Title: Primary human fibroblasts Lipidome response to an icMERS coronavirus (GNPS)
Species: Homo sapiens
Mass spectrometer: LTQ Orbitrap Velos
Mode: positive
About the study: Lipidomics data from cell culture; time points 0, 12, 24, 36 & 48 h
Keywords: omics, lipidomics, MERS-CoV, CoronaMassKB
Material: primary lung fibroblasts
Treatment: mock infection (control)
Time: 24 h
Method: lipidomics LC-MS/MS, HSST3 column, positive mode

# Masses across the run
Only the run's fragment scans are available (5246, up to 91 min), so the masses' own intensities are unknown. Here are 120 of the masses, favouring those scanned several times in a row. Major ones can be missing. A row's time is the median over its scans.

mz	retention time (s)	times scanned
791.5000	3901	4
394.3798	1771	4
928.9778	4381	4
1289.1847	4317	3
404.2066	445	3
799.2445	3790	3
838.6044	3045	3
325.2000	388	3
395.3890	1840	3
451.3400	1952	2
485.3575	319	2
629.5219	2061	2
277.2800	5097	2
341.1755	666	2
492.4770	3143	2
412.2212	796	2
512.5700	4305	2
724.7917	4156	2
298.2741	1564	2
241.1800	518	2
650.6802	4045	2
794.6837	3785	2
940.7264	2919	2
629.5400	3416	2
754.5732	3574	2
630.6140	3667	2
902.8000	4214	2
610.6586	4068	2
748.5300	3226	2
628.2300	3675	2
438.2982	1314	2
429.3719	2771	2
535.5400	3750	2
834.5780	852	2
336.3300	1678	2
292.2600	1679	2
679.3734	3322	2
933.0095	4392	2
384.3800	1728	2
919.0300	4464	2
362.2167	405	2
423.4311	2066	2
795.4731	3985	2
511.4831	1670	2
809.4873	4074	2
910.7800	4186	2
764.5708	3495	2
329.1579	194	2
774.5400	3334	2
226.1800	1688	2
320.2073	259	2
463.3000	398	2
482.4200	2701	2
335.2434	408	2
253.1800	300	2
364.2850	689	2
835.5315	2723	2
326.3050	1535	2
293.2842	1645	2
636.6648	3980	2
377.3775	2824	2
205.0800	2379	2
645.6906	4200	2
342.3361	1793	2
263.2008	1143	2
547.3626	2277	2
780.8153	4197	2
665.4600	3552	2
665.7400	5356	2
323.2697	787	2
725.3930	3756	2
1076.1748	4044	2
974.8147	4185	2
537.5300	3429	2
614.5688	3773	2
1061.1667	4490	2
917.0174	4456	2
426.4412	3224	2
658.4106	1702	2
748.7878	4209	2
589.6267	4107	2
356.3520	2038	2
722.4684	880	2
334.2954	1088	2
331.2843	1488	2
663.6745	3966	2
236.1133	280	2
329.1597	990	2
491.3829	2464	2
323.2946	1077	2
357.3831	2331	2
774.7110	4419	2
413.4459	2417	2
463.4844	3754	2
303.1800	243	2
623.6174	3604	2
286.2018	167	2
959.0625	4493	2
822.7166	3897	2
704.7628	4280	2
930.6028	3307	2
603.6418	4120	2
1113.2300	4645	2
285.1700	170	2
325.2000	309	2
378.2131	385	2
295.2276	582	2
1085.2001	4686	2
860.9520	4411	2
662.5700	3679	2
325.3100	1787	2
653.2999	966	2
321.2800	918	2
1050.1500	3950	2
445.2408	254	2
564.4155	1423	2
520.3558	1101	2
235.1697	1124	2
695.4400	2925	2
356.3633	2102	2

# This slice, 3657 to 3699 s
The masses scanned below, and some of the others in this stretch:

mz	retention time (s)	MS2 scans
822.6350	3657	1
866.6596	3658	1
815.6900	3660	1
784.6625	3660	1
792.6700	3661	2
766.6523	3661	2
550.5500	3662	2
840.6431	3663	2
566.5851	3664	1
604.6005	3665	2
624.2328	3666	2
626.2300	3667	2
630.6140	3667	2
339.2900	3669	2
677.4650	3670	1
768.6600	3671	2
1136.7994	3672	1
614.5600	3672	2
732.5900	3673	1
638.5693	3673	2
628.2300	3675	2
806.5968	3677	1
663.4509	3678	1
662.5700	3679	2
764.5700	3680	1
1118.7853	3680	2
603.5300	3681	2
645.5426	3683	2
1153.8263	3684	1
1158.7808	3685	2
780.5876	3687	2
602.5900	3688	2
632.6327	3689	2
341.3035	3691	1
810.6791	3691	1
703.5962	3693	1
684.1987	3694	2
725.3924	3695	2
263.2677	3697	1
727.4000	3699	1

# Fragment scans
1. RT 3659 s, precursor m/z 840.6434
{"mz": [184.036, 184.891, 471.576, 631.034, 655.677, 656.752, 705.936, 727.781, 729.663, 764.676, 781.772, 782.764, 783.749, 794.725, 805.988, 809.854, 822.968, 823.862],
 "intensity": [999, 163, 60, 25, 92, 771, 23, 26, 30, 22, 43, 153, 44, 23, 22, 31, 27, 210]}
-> Tentative composition C48H91NO8P+. This ion alone may not settle the call. Much of the strong signal is not assigned to this ion.

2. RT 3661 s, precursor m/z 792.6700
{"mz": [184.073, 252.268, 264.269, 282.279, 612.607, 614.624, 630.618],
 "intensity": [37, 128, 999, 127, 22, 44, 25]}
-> Tentatively the lipid HexCer 42:2;O2 (C48H91NO8, [M+H-H2O]+).
Peaks:
252.268 C17H34N+
264.269 C18H34N+
282.279 C18H36NO+
614.624 C42H80NO+

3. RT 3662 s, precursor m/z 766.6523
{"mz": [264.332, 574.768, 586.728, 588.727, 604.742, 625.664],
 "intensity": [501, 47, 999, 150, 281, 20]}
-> The ion is C46H88NO7+. This scan alone may not settle the call. Much of the strong signal is not assigned to this ion.

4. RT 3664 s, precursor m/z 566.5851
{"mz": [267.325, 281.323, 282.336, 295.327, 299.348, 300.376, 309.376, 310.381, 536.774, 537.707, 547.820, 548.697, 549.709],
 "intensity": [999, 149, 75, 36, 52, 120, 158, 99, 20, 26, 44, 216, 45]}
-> The ion is C37H76NO2+. This scan alone may not settle the call.

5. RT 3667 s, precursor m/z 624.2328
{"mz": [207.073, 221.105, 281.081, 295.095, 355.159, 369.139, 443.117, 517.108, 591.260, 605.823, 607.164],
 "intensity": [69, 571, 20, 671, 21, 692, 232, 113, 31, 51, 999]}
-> Reads as siloxane background ion. This scan alone may not settle the call.

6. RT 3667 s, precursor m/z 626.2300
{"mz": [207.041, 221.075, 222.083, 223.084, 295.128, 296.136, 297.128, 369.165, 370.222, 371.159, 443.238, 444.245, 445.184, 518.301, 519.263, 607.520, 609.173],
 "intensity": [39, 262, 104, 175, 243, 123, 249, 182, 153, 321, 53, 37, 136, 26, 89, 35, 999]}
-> Reads as siloxane background ion. This scan alone may not settle the call.

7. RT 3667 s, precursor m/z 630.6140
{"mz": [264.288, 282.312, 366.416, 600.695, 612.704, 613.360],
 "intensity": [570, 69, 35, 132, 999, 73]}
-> The ion is C42H80NO2+. This scan alone may not settle the call. Much of the strong signal is not assigned to this ion.

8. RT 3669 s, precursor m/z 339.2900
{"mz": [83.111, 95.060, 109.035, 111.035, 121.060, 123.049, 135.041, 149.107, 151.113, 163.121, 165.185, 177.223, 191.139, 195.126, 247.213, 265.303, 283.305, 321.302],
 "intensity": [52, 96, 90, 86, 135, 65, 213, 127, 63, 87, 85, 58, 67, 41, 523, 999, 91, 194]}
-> The ion is C21H39O3+. This scan alone may not settle the call. Much of the strong signal is not assigned to this ion.

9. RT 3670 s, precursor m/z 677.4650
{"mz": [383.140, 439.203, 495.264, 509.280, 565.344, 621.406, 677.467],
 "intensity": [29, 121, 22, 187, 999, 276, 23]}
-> Tentative composition C43H66O4P+.
Peaks:
439.203 C26H32O4P+
509.280 C31H42O4P+
565.344 C35H50O4P+
621.406 C39H58O4P+ (C4H8 lost)
677.467 precursor

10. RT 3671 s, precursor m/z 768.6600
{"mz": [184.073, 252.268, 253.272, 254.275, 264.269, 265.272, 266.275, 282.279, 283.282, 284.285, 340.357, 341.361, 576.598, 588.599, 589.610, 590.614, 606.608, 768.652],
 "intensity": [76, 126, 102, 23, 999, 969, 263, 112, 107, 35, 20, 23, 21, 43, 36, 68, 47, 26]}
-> Tentative composition C46H88NO7+. What was isolated is the M+2 isotope of that ion.

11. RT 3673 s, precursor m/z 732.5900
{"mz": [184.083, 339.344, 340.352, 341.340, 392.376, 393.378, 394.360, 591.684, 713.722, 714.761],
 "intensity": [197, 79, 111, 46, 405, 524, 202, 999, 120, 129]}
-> Tentative composition C41H83NO7P+. This scan alone may not settle the call. Much of the strong signal is not assigned to this ion.

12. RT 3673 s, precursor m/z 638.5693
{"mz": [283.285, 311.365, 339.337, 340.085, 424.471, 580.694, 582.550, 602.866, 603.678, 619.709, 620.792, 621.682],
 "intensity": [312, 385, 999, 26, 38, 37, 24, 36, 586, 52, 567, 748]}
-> Tentative composition C39H76NO5+. This scan alone may not settle the call.

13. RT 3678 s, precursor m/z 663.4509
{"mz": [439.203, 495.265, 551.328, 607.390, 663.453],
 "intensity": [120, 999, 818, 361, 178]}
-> Likely Tris(2,4-di-tert-butylphenyl)phosphate, CC(C)(C)c1ccc(OP(=O)(Oc2ccc(C(C)(C)C)cc2C(C)(C)C)Oc2ccc(C(C)(C)C)cc2C(C)(C)C)c(C(C)(C)C)c1 or a close isomer (C42H63O4P, [M+H]+).
Structure candidates for C42H63O4P [M+H]+, most likely first:
Tris(2,4-di-tert-butylphenyl)phosphate, CC(C)(C)c1ccc(OP(=O)(Oc2ccc(C(C)(C)C)cc2C(C)(C)C)Oc2ccc(C(C)(C)C)cc2C(C)(C)C)c(C(C)(C)C)c1 (0.40)
tris(3,5-ditert-butylphenyl) phosphate, CC(C)(C)c1cc(OP(=O)(Oc2cc(C(C)(C)C)cc(C(C)(C)C)c2)Oc2cc(C(C)(C)C)cc(C(C)(C)C)c2)cc(C(C)(C)C)c1 (0.04)
not listed (0.56)
Peaks:
439.203 C26H32O4P+
495.265 C30H40O4P+
551.328 C34H48O4P+
607.390 C38H56O4P+ (C4H8 lost)
663.453 precursor

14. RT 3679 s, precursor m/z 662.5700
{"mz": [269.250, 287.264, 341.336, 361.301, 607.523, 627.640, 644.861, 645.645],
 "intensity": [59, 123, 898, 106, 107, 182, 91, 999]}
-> The ion is C41H76NO5+. This scan alone may not settle the call. Much of the strong signal is not assigned to this ion.

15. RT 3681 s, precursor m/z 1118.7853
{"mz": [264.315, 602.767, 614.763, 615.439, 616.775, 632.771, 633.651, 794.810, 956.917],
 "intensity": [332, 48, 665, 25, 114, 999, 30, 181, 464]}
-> The ion is C60H112NO17+. This scan alone may not settle the call. Much of the strong signal is not assigned to this ion.

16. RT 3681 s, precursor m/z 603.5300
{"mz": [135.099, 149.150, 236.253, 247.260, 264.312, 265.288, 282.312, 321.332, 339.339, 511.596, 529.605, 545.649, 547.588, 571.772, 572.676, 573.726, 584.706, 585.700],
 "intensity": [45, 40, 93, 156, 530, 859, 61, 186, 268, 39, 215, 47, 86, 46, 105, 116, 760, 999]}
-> The ion is C39H71O4+. This scan alone may not settle the call.

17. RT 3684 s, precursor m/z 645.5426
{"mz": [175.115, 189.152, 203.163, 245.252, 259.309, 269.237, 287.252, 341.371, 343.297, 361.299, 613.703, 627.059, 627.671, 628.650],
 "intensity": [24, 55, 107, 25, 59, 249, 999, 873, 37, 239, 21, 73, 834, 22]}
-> Tentative composition C41H73O5+. This scan alone may not settle the call. Much of the strong signal is not assigned to this ion.

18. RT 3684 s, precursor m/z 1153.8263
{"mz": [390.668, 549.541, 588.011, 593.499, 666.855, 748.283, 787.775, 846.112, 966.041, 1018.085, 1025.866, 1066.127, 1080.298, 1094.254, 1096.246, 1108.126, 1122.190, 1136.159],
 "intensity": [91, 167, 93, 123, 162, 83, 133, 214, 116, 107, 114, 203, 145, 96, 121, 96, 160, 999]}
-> Tentative composition C60H117N2O18+. This ion alone may not settle the call.

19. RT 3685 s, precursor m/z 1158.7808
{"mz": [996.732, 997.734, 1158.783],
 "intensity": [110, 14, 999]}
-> [M+Na]+ of C60H113NO18; a weak lead is CCCCCCCCCCCCCC=CC(O)C(COC1OC(CO)C(O)C(OC2OC(CO)C(O)C(O)C2O)C1OC1OC(CO)C(O)C(O)C1O)NC(=O)CCCCCCCCCCCCCCCCCCCCCCC or something close to it.
Structure candidates for C60H113NO18 [M+Na]+, most likely first:
CCCCCCCCCCCCCC=CC(O)C(COC1OC(CO)C(O)C(OC2OC(CO)C(O)C(O)C2O)C1OC1OC(CO)C(O)C(O)C1O)NC(=O)CCCCCCCCCCCCCCCCCCCCCCC (0.28)
CCCCCCCCCCCCCC=CC(O)C(COC1OC(COC2OC(CO)C(OC3OC(CO)C(O)C(O)C3O)C(O)C2O)C(O)C(O)C1O)NC(=O)CCCCCCCCCCCCCCCCCCCCCCC (0.09)
CCCCCCCCCCCCCC=CC(O)C(COC1OC(CO)C(OC2OC(CO)C(OC3OC(CO)C(O)C(O)C3O)C(O)C2O)C(O)C1O)NC(=O)CCCCCCCCCCCCCCCCCCCCCCC (0.07)
iGb3Cer d18:1/24:0, CCCCCCCCCCCCCC=CC(O)C(COC1OC(CO)C(OC2OC(CO)C(O)C(OC3OC(CO)C(O)C(O)C3O)C2O)C(O)C1O)NC(=O)CCCCCCCCCCCCCCCCCCCCCCC (0.05)
not listed (0.51)
Peaks:
996.732 C54H103NNaO13+
1158.783 precursor

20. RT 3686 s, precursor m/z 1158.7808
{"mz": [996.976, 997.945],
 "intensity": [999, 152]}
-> Tentative composition C60H113NNaO18+. This scan alone may not settle the call.

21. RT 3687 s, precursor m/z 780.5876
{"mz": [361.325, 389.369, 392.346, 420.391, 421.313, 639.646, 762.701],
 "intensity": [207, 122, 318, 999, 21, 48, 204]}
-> The ion is C45H83NO7P+. This scan alone may not settle the call.

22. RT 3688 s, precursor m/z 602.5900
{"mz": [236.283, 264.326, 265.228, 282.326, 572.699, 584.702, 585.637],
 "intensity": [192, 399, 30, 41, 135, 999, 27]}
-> The ion is C40H76NO2+. This scan alone may not settle the call. Much of the strong signal is not assigned to this ion.

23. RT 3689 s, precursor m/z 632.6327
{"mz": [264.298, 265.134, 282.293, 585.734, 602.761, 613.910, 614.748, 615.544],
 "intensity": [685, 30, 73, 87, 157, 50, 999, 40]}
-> Tentative composition C42H82NO2+. This scan alone may not settle the call. Much of the strong signal is not assigned to this ion.

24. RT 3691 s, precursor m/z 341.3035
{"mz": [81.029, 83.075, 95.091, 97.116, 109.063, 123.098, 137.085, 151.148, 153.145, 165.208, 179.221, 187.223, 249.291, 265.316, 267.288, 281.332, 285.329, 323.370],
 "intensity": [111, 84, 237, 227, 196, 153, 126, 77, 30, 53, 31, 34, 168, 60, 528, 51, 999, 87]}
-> The ion is C21H41O3+. This scan alone may not settle the call.

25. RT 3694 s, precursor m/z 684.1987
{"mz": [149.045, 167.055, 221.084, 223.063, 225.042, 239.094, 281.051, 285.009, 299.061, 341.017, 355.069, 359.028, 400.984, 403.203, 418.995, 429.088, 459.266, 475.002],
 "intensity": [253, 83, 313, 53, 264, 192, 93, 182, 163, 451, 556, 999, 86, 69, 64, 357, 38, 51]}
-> Reads as siloxane background ion.

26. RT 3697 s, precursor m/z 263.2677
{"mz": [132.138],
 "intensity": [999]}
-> Tentative composition C14H35N2O2+.
Peaks:
132.138 C7H18NO+

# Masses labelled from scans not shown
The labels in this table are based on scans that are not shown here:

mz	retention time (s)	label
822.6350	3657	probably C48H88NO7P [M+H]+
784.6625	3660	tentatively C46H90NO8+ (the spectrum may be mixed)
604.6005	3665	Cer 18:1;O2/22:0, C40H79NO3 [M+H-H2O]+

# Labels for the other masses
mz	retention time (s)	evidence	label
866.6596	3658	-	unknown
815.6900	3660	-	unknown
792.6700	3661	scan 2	tentatively HexCer 42:2;O2, C48H91NO8 [M+H-H2O]+
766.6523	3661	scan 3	probably C46H88NO7+ (the spectrum may be mixed)
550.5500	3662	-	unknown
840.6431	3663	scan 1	tentatively C48H91NO8P+ (the spectrum may be mixed)
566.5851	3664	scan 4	probably C37H76NO2+
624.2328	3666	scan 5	probably a siloxane background ion
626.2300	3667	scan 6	probably a siloxane background ion
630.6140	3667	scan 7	probably C42H80NO2+ (the spectrum may be mixed)
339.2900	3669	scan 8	probably C21H39O3+ (the spectrum may be mixed)
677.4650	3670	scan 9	tentatively C43H66O4P+
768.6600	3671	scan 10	perhaps an isotope peak of C46H88NO7+
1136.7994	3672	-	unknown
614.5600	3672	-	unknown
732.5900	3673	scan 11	tentatively C41H83NO7P+ (the spectrum may be mixed)
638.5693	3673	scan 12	tentatively C39H76NO5+
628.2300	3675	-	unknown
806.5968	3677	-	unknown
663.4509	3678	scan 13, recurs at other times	likely Tris(2,4-di-tert-butylphenyl)phosphate or an isomer, C42H63O4P [M+H]+, usually a lab contaminant (perhaps background, or a peak's tail)
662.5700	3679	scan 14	probably C41H76NO5+ (the spectrum may be mixed)
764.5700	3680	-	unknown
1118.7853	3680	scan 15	probably C60H112NO17+ (the spectrum may be mixed)
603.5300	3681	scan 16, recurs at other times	probably C39H71O4+ (perhaps background, or a peak's tail)
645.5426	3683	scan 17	tentatively C41H73O5+ (the spectrum may be mixed)
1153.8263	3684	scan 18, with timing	probably [M+NH4]+ of the molecule that gives 1158.7808 (C60H113NO18)
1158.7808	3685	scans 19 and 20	tentatively CCCCCCCCCCCCCC=CC(O)C(COC1OC(CO)C(O)C(OC2OC(CO)C(O)C(O)C2O)C1OC1OC(CO)C(O)C(O)C1O)NC(=O)CCCCCCCCCCCCCCCCCCCCCCC or an isomer, C60H113NO18 [M+Na]+
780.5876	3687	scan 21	probably C45H83NO7P+
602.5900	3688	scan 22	probably C40H76NO2+ (the spectrum may be mixed)
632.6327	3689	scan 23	tentatively C42H82NO2+ (the spectrum may be mixed)
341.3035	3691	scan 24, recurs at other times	probably C21H41O3+ (perhaps background, or a peak's tail)
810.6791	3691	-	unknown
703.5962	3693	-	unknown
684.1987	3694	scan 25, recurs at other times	probably a siloxane background ion (perhaps background, or a peak's tail)
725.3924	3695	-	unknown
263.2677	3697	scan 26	tentatively C14H35N2O2+
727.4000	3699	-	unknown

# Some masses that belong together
- At 3685 s, 2 masses probably come from one molecule, tentatively CCCCCCCCCCCCCC=CC(O)C(COC1OC(CO)C(O)C(OC2OC(CO)C(O)C(O)C2O)C1OC1OC(CO)C(O)C(O)C1O)NC(=O)CCCCCCCCCCCCCCCCCCCCCCC or an isomer (C60H113NO18): 1158.7808 [M+Na]+ and 1153.8263 [M+NH4]+.